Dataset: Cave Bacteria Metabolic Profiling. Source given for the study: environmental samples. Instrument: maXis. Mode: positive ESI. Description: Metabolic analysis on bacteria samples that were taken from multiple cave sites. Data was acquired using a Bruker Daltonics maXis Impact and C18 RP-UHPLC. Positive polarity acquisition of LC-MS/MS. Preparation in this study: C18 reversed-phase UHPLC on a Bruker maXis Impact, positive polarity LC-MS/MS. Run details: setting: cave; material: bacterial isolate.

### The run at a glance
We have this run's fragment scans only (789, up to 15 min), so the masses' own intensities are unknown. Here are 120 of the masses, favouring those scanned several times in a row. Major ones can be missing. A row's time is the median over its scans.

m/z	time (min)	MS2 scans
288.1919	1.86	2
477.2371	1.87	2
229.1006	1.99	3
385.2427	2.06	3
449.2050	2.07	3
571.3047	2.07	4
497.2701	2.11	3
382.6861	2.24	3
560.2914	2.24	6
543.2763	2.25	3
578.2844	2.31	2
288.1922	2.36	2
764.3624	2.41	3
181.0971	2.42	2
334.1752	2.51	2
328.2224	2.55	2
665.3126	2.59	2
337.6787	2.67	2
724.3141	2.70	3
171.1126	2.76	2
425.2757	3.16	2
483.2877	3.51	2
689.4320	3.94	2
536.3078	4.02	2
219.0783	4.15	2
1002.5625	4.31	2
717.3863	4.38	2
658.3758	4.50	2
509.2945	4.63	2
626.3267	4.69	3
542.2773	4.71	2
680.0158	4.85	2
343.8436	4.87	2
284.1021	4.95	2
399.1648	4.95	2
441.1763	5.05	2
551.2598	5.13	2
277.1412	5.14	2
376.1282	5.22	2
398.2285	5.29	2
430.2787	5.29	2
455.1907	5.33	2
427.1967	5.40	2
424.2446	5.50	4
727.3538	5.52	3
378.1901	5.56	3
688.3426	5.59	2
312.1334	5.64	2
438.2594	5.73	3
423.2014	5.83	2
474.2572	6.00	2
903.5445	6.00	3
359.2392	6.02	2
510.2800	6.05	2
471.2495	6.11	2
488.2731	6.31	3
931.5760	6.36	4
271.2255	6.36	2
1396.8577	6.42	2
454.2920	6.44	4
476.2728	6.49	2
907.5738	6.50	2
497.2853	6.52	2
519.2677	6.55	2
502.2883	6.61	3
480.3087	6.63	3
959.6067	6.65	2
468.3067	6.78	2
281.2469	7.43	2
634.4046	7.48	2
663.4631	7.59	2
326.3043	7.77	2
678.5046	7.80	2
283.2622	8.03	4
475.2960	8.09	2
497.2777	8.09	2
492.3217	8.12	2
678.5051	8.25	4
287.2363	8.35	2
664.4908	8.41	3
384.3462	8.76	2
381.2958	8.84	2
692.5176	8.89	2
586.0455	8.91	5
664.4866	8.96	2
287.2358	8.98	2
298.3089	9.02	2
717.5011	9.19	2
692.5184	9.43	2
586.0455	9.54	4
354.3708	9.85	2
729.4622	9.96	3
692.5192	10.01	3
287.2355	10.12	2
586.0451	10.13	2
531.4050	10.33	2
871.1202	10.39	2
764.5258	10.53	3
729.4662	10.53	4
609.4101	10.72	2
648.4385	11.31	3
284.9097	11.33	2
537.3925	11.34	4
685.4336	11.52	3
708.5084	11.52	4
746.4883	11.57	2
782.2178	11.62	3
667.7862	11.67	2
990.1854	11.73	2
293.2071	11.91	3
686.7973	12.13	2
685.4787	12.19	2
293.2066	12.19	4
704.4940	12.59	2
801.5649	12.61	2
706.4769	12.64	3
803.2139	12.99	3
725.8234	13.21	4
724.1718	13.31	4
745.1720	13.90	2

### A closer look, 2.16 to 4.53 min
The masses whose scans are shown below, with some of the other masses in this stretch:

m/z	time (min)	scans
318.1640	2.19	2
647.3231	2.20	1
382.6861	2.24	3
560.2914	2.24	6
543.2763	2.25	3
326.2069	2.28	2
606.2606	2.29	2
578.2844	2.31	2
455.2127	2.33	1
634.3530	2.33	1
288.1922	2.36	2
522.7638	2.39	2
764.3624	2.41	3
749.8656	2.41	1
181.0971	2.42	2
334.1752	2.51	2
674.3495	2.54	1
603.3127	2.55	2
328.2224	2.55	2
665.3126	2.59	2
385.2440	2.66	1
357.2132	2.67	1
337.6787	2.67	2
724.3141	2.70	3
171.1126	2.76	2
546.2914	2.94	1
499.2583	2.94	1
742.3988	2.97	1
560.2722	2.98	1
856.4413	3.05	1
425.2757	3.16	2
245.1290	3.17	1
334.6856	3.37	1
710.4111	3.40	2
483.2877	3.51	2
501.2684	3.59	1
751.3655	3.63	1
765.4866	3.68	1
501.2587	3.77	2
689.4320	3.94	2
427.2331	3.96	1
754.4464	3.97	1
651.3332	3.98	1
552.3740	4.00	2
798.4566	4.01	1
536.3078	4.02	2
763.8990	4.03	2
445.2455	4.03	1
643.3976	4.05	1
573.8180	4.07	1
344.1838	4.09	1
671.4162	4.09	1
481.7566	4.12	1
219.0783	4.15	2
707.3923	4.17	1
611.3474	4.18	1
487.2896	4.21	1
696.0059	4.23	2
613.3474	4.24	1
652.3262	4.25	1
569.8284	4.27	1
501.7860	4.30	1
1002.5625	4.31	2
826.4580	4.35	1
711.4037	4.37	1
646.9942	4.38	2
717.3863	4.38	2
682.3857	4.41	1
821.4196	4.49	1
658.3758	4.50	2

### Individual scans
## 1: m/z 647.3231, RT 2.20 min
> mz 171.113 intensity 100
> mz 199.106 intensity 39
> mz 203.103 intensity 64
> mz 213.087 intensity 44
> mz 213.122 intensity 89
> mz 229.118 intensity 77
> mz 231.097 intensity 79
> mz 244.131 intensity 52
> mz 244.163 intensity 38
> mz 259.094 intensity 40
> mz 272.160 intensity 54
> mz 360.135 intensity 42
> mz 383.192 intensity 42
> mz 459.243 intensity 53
Formula: undetermined. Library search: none.

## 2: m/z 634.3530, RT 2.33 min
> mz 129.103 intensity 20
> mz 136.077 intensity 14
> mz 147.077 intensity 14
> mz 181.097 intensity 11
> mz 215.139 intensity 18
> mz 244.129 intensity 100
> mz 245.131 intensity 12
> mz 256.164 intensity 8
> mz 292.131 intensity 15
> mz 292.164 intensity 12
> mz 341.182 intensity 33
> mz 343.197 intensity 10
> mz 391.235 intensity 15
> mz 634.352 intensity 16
Assigned ions: 215.139 C10H19N2O3+, 147.077 C5H11N2O3+, 136.077 C8H10NO+, 129.103 C6H13N2O+. Likely formula C30H47N7O8 ([M+H]+, ion C30H48N7O8+). Estimated probability 0.97.

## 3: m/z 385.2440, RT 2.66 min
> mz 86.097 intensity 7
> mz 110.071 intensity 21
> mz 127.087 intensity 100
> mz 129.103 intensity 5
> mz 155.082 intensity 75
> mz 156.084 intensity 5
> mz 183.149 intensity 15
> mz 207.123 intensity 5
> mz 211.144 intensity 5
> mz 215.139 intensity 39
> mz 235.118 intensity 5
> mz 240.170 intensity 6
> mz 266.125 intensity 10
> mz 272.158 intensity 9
Peaks explained: 272.158 C12H22N3O4+, 215.139 C10H19N2O3+, 183.149 C10H19N2O+, 155.082 C7H11N2O2+, 127.087 C6H11N2O+, 110.071 C5H8N3+. Likely formula C18H32N4O5 ([M+H]+, ion C18H33N4O5+). Estimated probability 0.97. Class: Polypeptides.

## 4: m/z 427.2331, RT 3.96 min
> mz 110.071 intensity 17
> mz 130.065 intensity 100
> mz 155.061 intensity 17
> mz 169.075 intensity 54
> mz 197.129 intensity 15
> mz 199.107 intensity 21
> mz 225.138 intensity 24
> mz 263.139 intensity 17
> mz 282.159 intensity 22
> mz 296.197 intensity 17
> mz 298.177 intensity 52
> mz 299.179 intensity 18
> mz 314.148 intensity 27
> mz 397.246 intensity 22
Ranked ion formulas (unconfirmed): C23H31N4O4+, score 0.10. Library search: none.

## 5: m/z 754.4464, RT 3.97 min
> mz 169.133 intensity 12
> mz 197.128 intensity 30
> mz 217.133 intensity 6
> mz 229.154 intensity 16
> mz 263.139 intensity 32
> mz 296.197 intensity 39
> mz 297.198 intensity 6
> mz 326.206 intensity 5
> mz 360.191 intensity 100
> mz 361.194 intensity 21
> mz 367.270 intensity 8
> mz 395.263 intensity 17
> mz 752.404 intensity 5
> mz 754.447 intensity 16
Likely formula C39H59N7O8 ([M+H]+, ion C39H60N7O8+). Estimated probability 0.87. Class: Polypeptides.
Candidates for C39H59N7O8 [M+H]+, with the chance of each: CC(C)C(N)C(=O)N1CCCC1C(=O)NC(C(=O)NC(C(=O)N1CCCC1C(=O)N1CCCC1C(=O)NC(Cc1ccccc1)C(=O)O)C(C)C)C(C)C (in silico): 0.12; other: 0.88

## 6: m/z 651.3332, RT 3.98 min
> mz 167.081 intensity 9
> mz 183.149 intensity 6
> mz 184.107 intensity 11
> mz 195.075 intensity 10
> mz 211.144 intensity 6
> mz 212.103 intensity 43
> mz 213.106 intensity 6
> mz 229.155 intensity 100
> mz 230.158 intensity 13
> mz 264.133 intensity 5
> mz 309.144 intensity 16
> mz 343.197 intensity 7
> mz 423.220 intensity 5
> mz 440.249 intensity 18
Likely formula C30H46N6O10 ([M+H]+, ion C30H47N6O10+). This scan alone may not settle the call. Estimated probability 0.86.

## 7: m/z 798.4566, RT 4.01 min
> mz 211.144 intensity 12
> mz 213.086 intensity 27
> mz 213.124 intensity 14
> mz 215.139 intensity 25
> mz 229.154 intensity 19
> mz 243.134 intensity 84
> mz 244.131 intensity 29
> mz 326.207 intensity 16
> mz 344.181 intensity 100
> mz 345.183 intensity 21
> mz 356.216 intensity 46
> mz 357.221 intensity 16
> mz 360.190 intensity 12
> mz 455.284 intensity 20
Fragment formulas: 229.154 C11H21N2O3+, 215.139 C10H19N2O3+. Likely formula C37H63N7O12 ([M+H]+, ion C37H64N7O12+). Estimated probability 0.87.

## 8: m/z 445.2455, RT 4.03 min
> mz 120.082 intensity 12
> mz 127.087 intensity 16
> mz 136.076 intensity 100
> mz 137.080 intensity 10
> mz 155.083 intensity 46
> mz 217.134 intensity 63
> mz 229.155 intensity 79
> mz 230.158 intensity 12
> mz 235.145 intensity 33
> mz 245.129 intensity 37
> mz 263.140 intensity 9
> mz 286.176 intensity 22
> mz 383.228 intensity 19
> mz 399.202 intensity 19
Mass differences fit C2H6O to 399.202. Ranked ion formulas (unconfirmed): C23H33N4O5+, score 0.10. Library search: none.

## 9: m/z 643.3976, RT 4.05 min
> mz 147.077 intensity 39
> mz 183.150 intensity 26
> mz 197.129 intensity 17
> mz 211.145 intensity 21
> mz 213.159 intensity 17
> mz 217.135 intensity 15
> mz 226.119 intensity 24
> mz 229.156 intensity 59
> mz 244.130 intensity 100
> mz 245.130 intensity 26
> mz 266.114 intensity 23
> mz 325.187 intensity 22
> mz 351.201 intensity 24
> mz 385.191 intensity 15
Formula: undetermined. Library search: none.

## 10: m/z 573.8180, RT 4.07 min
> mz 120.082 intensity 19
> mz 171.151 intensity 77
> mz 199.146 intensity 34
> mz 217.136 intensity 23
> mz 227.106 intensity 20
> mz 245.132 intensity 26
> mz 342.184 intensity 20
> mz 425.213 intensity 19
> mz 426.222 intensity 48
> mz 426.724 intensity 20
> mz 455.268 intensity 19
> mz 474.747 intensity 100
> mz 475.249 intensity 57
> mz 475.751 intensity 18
Formula: undetermined. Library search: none.

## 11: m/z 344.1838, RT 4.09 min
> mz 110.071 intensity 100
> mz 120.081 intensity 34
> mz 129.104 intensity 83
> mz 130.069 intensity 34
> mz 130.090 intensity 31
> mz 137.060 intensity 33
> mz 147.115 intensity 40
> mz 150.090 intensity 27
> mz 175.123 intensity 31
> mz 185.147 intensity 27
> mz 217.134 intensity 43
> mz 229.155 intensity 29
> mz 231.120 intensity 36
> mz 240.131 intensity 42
Formula: undetermined. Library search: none.

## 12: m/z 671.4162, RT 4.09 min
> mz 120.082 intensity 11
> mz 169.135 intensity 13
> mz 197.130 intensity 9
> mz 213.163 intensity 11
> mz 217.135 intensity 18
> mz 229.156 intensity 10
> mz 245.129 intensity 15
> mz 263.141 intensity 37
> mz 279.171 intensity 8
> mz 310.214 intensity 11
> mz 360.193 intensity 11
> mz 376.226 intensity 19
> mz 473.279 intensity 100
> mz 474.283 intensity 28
Assigned product ions: 473.279 C25H37N4O5+, 245.129 C14H17N2O2+, 217.135 C13H17N2O+, 213.163 C16H21+, 169.135 C9H17N2O+, 120.082 C8H10N+. Tentatively CC(C)CC(NC(=O)C(Cc1ccccc1)NC(=O)C1CCCN1C(=O)C1CCCN1C(=O)C(NC(=O)C(N)C(C)C)C(C)C)C(=O)O or a related isomer (C35H54N6O7, [M+H]+). Estimated probability 0.55.

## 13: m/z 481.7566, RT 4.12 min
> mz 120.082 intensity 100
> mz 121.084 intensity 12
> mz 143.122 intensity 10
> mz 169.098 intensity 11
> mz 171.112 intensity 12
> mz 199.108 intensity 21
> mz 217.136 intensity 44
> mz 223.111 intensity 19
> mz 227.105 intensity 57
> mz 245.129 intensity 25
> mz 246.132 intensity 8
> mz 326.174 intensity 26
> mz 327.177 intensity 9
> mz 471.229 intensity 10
Formula: undetermined. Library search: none.

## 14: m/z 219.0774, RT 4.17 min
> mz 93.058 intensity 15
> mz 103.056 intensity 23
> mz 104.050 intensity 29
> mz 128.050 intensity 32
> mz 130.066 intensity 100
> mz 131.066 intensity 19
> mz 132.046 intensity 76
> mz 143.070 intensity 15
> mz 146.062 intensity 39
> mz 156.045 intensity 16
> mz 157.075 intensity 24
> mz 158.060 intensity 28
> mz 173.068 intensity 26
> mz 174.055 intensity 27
Mass differences fit CH3NO to 174.055. Peaks explained: 158.060 C10H8NO+, 146.062 C9H8NO+, 132.046 C8H6NO+, 130.066 C9H8N+, 128.050 C9H6N+, 104.050 C7H6N+. Likely formula C11H10N2O3 ([M+H]+, ion C11H11N2O3+). Estimated probability 0.86.

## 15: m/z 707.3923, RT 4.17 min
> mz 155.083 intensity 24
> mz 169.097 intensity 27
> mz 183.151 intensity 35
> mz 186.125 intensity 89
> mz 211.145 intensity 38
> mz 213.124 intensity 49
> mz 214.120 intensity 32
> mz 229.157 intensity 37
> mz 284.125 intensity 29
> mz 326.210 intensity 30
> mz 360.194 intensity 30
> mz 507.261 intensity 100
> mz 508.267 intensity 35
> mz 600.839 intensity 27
Formula: undetermined. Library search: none.

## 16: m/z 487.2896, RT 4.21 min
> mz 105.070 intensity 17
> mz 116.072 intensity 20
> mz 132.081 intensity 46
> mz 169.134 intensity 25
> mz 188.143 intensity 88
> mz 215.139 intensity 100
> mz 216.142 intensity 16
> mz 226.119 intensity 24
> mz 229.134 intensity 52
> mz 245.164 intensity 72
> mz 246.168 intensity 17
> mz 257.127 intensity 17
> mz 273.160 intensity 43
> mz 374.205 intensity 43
Peaks explained: 245.164 C15H21N2O+, 229.134 C14H17N2O+, 215.139 C10H19N2O3+, 188.143 C13H18N+. Likely formula C26H38N4O5 ([M+H]+, ion C26H39N4O5+). Estimated probability 0.74.

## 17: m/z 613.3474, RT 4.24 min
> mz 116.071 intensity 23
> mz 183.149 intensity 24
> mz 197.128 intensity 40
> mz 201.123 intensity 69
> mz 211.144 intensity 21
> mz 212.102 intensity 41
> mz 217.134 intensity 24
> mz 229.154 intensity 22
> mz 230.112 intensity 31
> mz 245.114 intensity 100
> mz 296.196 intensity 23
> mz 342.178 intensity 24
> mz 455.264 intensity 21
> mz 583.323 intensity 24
Fragments with one fitting formula: 116.071 C5H10NO2+. Formula: undetermined. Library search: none.

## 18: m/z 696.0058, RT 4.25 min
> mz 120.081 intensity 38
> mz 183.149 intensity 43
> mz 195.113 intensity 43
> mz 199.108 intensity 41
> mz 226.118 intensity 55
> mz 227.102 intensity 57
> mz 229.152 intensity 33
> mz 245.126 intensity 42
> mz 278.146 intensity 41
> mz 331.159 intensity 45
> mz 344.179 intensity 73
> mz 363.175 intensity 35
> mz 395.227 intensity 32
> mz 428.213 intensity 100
Formula: undetermined. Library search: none.

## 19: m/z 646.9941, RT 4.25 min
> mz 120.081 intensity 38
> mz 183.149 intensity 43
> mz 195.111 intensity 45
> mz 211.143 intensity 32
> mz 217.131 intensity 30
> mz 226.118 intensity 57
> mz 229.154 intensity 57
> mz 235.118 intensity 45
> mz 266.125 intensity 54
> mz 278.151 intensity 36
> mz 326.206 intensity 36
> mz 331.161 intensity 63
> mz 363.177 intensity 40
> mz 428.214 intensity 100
Formula: undetermined. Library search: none.

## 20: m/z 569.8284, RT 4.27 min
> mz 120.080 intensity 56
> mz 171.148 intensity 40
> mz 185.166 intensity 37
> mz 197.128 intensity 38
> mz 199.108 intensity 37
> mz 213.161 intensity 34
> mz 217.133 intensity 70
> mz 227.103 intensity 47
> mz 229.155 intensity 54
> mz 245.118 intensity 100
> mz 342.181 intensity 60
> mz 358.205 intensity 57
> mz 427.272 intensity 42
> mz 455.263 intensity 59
Formula: undetermined. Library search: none.

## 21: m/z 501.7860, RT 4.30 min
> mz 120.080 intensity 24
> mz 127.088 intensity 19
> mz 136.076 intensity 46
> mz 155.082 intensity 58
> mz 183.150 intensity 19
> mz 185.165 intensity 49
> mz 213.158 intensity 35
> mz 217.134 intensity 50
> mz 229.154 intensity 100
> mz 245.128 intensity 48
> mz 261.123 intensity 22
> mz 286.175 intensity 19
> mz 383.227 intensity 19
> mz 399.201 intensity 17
Formula: undetermined. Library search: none.

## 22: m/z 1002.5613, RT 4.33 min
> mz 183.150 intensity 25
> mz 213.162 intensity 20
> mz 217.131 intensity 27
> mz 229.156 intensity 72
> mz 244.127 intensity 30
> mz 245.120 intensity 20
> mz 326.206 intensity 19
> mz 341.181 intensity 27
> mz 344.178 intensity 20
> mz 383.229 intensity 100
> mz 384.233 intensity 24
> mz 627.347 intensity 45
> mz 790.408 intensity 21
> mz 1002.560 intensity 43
Likely formula C52H75N9O11 ([M+H]+, ion C52H76N9O11+). This scan alone may not settle the call. Estimated probability 0.82.

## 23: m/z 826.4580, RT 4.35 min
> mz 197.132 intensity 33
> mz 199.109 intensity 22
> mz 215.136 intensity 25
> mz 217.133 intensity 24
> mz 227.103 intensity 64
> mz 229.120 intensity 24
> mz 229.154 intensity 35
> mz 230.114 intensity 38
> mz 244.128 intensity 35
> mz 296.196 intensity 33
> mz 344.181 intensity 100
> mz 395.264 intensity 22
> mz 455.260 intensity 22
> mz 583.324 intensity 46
Formula: undetermined. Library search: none.

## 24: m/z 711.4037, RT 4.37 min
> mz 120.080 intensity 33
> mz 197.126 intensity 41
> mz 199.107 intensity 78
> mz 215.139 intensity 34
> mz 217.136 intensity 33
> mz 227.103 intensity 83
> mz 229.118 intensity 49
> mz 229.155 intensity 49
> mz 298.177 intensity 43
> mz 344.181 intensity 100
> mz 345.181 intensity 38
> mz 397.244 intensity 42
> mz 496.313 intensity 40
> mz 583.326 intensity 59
Formula: undetermined. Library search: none.

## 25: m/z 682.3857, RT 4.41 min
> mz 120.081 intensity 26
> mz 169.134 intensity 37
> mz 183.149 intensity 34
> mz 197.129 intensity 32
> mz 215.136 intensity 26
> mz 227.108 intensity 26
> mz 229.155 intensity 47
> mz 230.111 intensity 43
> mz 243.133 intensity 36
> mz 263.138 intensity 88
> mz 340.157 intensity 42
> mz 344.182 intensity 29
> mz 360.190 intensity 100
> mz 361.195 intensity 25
Formula: undetermined. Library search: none.

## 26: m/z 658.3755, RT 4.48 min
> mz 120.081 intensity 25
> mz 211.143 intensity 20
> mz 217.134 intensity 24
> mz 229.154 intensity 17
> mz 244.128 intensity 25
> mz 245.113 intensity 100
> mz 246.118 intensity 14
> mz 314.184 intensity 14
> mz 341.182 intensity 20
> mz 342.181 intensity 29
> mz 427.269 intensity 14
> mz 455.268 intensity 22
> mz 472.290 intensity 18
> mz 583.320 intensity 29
Formula: undetermined. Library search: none.

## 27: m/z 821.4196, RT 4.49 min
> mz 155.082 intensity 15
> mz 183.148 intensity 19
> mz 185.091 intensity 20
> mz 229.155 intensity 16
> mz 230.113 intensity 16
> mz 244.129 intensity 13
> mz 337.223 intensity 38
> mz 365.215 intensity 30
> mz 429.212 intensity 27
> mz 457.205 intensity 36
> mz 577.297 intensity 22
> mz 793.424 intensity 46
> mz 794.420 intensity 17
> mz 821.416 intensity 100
Mass differences fit CO to 793.424. Fragment formulas: 793.424 C40H57N8O9+, 183.148 C10H19N2O+. Likely formula C41H56N8O10 ([M+H]+, ion C41H57N8O10+). Estimated probability 0.77.

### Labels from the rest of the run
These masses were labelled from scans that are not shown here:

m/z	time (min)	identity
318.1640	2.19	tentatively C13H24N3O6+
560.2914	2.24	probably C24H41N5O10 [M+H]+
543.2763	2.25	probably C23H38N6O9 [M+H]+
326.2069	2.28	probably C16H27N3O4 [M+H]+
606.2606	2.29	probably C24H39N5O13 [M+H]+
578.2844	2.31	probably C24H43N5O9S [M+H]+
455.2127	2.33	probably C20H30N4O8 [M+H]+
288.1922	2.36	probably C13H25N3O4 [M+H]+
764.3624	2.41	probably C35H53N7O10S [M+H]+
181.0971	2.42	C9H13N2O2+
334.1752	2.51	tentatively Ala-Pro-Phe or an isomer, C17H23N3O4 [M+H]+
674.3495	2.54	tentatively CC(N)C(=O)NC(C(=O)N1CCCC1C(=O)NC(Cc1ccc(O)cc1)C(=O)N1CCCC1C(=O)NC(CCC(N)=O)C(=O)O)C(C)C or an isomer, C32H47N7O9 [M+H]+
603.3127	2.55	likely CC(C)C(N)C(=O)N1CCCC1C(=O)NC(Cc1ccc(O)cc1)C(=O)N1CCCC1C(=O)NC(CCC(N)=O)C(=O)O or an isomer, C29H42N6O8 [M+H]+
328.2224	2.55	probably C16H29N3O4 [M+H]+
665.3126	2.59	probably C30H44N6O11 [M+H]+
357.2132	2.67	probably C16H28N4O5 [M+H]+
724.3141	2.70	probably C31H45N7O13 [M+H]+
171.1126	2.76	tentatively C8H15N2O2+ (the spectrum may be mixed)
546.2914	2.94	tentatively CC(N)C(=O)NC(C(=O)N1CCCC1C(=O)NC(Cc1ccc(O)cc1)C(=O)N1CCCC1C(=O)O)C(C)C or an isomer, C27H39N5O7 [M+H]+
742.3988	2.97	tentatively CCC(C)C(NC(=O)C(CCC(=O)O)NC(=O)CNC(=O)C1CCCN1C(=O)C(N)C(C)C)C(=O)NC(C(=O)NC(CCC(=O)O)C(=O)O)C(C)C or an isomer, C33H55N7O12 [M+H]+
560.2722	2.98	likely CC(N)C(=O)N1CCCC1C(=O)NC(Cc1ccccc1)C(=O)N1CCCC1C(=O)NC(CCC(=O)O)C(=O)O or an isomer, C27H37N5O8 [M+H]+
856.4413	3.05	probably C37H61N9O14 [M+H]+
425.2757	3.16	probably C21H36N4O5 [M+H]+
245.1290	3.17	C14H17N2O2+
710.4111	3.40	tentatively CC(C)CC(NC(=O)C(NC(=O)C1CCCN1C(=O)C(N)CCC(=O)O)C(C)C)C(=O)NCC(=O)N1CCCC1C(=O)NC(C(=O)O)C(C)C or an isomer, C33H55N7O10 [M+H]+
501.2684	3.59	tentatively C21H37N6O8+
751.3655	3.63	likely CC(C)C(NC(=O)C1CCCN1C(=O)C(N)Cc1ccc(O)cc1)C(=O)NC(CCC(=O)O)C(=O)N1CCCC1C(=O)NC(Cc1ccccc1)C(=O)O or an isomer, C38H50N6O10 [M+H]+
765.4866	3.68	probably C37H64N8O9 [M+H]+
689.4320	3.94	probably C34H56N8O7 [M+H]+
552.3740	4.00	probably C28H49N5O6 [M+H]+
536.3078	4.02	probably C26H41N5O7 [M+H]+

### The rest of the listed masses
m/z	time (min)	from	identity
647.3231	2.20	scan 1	unassigned
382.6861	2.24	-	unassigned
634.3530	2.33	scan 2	probably C30H47N7O8 [M+H]+
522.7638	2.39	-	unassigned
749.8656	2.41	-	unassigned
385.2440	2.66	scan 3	probably C18H32N4O5 [M+H]+
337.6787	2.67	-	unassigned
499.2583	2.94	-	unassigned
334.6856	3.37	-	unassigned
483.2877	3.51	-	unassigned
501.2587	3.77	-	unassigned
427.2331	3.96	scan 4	unassigned
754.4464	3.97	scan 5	probably C39H59N7O8 [M+H]+
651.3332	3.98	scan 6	probably C30H46N6O10 [M+H]+
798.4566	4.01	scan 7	probably C37H63N7O12 [M+H]+
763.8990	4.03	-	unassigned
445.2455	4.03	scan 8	unassigned
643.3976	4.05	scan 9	unassigned
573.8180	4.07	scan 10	unassigned
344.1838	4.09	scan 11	unassigned
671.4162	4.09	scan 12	tentatively CC(C)CC(NC(=O)C(Cc1ccccc1)NC(=O)C1CCCN1C(=O)C1CCCN1C(=O)C(NC(=O)C(N)C(C)C)C(C)C)C(=O)O or an isomer, C35H54N6O7 [M+H]+
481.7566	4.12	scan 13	unassigned
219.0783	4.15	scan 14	probably C11H10N2O3 [M+H]+
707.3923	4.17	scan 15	unassigned
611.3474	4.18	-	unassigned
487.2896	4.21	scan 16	probably C26H38N4O5 [M+H]+
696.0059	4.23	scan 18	unassigned
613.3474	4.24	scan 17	unassigned
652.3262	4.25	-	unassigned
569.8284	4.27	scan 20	unassigned
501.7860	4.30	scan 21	unassigned
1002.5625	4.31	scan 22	probably C52H75N9O11 [M+H]+
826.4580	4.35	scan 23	unassigned
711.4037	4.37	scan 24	unassigned
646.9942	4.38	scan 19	unassigned
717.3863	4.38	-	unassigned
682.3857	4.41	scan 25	unassigned
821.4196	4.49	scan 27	probably C41H56N8O10 [M+H]+
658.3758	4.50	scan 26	unassigned